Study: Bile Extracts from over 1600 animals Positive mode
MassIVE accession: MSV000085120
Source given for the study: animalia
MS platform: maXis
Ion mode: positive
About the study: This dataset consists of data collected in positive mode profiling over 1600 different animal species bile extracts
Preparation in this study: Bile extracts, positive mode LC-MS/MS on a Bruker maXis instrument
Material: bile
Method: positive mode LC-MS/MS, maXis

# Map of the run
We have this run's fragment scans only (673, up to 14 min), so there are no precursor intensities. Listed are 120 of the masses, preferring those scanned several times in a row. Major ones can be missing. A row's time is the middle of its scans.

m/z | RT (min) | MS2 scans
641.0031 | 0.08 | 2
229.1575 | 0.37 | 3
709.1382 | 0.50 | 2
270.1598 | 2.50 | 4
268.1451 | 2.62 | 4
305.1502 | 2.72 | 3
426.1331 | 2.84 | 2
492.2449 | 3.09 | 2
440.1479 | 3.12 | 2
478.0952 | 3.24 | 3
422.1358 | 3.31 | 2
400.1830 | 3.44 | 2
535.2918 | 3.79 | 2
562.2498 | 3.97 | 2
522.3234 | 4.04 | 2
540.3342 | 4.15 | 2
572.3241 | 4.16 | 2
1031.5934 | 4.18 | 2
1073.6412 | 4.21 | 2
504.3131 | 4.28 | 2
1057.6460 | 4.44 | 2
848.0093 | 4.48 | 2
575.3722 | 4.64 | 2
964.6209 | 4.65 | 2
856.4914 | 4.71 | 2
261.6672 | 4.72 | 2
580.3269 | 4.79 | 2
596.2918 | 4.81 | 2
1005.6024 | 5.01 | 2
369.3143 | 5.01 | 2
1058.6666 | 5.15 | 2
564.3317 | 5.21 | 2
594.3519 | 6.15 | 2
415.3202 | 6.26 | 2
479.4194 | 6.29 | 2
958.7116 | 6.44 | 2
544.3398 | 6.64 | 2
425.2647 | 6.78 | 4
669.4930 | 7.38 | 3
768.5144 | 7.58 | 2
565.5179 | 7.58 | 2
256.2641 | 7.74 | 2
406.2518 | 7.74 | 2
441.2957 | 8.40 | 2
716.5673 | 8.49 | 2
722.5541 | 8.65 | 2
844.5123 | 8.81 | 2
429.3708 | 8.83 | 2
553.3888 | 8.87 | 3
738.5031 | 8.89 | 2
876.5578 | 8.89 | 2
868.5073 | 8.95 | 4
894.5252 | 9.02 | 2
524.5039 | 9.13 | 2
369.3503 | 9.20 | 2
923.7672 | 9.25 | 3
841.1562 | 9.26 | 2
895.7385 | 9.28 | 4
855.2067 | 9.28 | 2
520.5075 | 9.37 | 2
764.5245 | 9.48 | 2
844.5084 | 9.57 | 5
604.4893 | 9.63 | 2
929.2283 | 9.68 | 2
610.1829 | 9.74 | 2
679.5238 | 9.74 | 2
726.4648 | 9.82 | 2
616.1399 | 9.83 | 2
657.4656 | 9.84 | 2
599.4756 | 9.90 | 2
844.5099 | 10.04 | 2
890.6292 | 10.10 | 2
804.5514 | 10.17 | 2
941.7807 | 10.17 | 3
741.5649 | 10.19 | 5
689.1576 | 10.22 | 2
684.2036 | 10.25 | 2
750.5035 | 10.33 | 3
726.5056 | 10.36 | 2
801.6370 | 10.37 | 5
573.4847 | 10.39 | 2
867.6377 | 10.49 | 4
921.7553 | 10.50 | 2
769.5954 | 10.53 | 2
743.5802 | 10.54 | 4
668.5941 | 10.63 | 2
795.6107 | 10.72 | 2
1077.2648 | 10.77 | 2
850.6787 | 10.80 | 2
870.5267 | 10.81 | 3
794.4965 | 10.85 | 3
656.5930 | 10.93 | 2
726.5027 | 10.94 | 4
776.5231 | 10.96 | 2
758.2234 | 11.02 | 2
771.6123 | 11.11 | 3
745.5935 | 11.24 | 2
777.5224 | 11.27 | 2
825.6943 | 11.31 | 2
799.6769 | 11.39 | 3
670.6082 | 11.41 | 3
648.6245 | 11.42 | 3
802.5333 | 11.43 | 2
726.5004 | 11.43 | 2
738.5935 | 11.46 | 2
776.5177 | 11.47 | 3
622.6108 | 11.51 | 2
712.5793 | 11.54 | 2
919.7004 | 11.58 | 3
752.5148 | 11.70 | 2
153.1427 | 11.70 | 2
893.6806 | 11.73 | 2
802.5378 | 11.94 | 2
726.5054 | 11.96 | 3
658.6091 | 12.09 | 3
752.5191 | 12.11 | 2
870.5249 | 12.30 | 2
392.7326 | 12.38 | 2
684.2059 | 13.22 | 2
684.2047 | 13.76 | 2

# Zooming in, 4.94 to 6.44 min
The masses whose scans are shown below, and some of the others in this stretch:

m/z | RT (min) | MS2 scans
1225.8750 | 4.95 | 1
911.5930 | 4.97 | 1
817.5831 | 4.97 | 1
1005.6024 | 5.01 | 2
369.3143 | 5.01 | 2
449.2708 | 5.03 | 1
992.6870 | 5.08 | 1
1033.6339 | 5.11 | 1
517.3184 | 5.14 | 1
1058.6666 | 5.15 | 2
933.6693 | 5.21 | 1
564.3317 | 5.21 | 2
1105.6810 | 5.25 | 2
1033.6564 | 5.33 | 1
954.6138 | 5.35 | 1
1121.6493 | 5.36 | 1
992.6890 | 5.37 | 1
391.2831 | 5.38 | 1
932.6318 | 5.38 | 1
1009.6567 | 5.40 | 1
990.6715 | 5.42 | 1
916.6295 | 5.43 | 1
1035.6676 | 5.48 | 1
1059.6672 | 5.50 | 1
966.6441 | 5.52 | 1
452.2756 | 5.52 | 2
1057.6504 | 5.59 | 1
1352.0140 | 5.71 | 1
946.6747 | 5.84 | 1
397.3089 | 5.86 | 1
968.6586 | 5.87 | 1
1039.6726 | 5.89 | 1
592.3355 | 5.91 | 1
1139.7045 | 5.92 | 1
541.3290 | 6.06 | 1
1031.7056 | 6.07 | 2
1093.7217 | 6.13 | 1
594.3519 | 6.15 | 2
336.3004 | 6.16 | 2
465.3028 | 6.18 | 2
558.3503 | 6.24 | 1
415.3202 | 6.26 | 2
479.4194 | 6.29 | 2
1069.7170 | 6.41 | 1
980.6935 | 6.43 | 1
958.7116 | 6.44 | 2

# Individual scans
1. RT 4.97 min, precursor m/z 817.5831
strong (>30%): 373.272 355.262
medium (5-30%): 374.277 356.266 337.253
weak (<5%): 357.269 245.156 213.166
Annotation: Assigned ions: 373.272 C24H37O3+, 355.262 C24H35O2+, 337.253 C24H33O+. Ion formula C48H81O10+; adduct and structure open. Confidence 1.00. Class: Steroids and steroid derivatives.

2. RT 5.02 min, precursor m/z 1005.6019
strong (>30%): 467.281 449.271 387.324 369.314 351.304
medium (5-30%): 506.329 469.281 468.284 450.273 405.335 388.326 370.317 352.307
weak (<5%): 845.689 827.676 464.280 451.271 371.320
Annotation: C52H93O14S2+; most likely C26H46O7S as [2M+H]+. No structure assigned. Another ion of the same compound would help confirm this. Confidence 0.79.

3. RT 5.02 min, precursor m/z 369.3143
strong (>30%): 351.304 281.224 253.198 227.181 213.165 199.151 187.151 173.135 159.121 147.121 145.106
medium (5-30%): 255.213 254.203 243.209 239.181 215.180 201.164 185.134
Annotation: Tentative composition C26H41O+. May be an in-source fragment. Some main peaks are unassigned, so the spectrum may be mixed.

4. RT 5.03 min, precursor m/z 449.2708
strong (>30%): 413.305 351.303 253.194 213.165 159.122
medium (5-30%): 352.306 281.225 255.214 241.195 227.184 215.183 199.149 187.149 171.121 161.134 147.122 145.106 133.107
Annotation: Tentative composition C26H41O4S+. Confidence 0.50.

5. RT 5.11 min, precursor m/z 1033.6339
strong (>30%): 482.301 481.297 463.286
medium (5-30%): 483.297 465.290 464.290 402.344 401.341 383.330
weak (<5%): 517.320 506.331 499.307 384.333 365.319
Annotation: Tentative composition C54H97O14S2+. Confidence 0.83. Class: Steroids and steroid derivatives.

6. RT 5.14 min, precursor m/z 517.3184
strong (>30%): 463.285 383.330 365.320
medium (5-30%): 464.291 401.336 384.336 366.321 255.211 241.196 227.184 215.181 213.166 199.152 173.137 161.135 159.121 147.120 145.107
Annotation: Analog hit: a known compound | CC(CCCC(C)(O)COS(=O)(=O)O)C1CCC2C3C(O)CC4CC(O)CCC4(C)C3CC(O)C12C | [M+H]+ | delta -15.9949 | -O. (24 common, 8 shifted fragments) That gives C27H48O7S ([M+H]+). The scaffold is a hypothesis.

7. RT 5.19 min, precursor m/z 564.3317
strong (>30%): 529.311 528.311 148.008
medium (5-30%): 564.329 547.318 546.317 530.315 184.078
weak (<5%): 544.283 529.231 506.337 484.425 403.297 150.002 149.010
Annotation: Peaks explained: 546.317 C29H49NNaO5S+, 148.008 C4H6NO3S+. C29H51NNaO6S+; most likely C29H51NO6S as [M+Na]+. No structure assigned. Confidence 0.97. Class: Steroids and steroid derivatives.

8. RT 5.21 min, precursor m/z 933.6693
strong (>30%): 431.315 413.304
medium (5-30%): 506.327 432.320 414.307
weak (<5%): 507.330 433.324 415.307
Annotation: Ion formula C54H93O12+; adduct and structure open. Confidence 0.99.

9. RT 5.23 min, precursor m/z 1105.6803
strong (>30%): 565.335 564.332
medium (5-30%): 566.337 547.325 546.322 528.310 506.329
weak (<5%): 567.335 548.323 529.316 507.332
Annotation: Comes out with scan 7, and together they fit one molecule, C29H51NO6S, as [M+Na]+ there and [2M+Na]+ here. That would make the ion C58H102N2NaO12S2+.

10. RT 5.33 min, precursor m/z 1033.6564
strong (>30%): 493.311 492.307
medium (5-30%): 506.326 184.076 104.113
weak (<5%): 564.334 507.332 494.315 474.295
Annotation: Tentative composition C54H99O14P2+. Another ion of the same compound would help confirm this. Confidence 0.61.

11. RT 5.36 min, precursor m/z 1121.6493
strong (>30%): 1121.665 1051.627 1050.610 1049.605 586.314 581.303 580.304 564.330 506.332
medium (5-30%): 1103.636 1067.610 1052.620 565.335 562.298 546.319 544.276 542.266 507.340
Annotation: Tentative composition C58H102KN2O12S2+. Another ion of the same compound would help confirm this.

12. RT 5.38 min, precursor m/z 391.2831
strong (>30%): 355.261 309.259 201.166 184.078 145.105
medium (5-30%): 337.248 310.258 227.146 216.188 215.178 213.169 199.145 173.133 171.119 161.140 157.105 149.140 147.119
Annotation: Ion formula C24H39O4+; adduct and structure open. Some main peaks are unassigned, so the spectrum may be mixed.

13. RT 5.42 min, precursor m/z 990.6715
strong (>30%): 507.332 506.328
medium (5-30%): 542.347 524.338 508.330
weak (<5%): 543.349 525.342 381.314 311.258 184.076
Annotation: Tentative composition C56H93N3NaO10+. Another ion of the same compound would help confirm this. Confidence 0.59.

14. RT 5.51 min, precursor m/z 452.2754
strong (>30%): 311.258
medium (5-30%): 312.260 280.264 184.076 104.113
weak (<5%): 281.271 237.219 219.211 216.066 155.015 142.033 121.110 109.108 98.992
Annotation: Ion formula C21H43NO7P+; adduct and structure open. Confidence 0.99. Class: Glycerophospholipids.

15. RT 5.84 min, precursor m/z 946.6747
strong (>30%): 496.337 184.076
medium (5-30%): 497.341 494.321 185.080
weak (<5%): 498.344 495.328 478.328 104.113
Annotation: Tentative composition C51H97NO12P+. Confidence 0.63.

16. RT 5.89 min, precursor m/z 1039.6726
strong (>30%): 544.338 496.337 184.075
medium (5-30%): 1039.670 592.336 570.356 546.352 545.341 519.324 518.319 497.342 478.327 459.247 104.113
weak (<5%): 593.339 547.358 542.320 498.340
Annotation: Likely the lipid LPC 18:2 (C26H50NO7P, [2M+H]+). Another ion of the same compound would help confirm this. Confidence 0.76.

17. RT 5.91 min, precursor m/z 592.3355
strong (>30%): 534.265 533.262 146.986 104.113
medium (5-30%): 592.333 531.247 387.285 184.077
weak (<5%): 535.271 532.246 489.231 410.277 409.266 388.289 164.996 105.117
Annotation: A weak lead: LPC 22:5, C30H52NO7P, [M+Na]+. Confidence 0.52.

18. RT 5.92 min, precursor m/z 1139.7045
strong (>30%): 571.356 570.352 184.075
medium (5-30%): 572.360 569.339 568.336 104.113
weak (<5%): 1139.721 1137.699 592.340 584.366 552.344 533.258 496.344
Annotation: Comes out with scan 17, and together they fit one molecule, C30H52NO7P, as [M+Na]+ there and [2M+H]+ here. That would make the ion C60H105N2O14P2+.

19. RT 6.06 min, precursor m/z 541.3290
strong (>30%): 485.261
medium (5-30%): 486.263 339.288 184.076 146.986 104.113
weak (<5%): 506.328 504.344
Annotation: Tentative composition C24H50N2O9P+. Another ion of the same compound would help confirm this. Confidence 0.54.

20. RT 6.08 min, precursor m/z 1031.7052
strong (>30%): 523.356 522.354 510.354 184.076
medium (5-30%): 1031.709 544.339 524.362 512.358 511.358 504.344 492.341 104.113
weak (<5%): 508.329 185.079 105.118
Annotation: Tentative composition C49H106N2NaO14P2+. Another ion of the same compound would help confirm this.

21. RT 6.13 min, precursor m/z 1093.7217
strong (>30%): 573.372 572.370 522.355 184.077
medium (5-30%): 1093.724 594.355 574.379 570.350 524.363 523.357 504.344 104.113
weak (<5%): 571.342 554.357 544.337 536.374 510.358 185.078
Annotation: Ion formula C54H108N2NaO14P2+; adduct and structure open. Another ion of the same compound would help confirm this. Some main peaks are unassigned, so the spectrum may be mixed.

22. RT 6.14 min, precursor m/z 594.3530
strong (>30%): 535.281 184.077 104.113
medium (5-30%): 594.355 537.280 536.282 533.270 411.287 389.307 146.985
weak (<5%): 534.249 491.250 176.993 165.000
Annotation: A weak lead: LPC 22:4, C30H54NO7P, [M+Na]+. Confidence 0.51.

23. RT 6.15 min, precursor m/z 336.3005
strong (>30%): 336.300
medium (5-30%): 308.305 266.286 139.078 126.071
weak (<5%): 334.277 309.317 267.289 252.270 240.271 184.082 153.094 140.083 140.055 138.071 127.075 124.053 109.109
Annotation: Tentative composition C20H38N3O+. A better scan would help confirm this.

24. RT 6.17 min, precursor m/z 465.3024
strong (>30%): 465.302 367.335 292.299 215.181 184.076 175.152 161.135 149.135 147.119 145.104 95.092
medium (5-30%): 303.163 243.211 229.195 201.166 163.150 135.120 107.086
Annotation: By mass alone: 107.086 C8H11+.

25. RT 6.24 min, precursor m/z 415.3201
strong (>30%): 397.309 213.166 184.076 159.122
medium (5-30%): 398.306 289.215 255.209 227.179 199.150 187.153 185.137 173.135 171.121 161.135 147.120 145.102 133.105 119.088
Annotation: Neutral losses: H2O to 397.309. By mass alone: 145.102 C11H13+.

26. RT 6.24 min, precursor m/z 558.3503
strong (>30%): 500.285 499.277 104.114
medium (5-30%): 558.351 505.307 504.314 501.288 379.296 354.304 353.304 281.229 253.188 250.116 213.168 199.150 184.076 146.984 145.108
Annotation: A weak lead: PC O-19:1, C27H54NO7P, [M+Na]+. Confidence 0.59.

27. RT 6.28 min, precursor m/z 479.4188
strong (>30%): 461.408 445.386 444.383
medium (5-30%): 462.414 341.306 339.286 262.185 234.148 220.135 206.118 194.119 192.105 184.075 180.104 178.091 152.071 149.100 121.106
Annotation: Tentative composition C29H55N2O3+. Confidence 0.54.

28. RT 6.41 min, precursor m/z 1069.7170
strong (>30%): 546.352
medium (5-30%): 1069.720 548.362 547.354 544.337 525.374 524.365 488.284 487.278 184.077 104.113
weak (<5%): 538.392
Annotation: Ion formula C52H108N2NaO14P2+; adduct and structure open. Some main peaks are unassigned, so the spectrum may be mixed.

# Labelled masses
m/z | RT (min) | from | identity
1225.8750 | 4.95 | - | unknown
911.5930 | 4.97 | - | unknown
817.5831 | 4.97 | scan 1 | C48H81O10+
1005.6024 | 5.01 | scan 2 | probably C26H46O7S [2M+H]+
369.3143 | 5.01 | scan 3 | tentatively C26H41O+ (the spectrum may be mixed)
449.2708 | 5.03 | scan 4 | tentatively C26H41O4S+
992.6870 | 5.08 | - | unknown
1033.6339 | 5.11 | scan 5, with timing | probably [2M+H]+ of the molecule that gives 517.3184 (C27H48O7S)
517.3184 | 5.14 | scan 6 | probably C27H48O7S [M+H]+
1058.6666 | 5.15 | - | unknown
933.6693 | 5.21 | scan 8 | C54H93O12+
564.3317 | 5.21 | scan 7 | probably C29H51NO6S [M+Na]+
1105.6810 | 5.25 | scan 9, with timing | probably [2M+Na]+ of the molecule that gives 564.3317 (C29H51NO6S)
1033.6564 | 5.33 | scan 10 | tentatively C54H99O14P2+
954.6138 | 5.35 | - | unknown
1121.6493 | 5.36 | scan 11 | tentatively C58H102KN2O12S2+
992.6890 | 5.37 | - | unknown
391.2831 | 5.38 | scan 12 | probably C24H39O4+ (the spectrum may be mixed)
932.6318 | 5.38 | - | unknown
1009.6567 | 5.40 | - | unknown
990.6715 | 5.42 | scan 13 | tentatively C56H93N3NaO10+
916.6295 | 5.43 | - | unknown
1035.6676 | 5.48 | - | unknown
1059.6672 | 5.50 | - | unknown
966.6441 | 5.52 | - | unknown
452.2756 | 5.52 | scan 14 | C21H43NO7P+
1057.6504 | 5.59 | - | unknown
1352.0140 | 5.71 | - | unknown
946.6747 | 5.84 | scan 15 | tentatively C51H97NO12P+
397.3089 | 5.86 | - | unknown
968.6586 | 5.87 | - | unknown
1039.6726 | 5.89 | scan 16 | likely LPC 18:2, C26H50NO7P [2M+H]+
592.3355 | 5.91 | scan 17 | tentatively LPC 22:5, C30H52NO7P [M+Na]+
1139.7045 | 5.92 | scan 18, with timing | probably [2M+H]+ of the molecule that gives 592.3355 (tentatively LPC 22:5)
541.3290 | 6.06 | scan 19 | tentatively C24H50N2O9P+
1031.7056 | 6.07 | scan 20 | tentatively C49H106N2NaO14P2+
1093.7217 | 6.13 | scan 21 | probably C54H108N2NaO14P2+ (the spectrum may be mixed)
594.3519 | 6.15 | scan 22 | tentatively LPC 22:4, C30H54NO7P [M+Na]+
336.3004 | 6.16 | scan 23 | tentatively C20H38N3O+
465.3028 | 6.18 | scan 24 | unknown
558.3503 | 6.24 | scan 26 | tentatively PC O-19:1, C27H54NO7P [M+Na]+
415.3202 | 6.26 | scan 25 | unknown
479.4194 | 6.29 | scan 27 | tentatively C29H55N2O3+
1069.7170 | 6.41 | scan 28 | probably C52H108N2NaO14P2+ (the spectrum may be mixed)
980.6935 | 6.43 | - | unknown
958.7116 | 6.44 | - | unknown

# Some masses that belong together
- At 5.14 min, 2 masses probably come from one molecule, C27H48O7S: 517.3184 [M+H]+ and 1033.6339 [2M+H]+.
- At 5.21 min, 2 masses probably come from one molecule, C29H51NO6S: 564.3317 [M+Na]+ and 1105.6810 [2M+Na]+.
- At 5.91 min, 2 masses probably come from one molecule, tentatively LPC 22:5 (C30H52NO7P): 592.3355 [M+Na]+ and 1139.7045 [2M+H]+.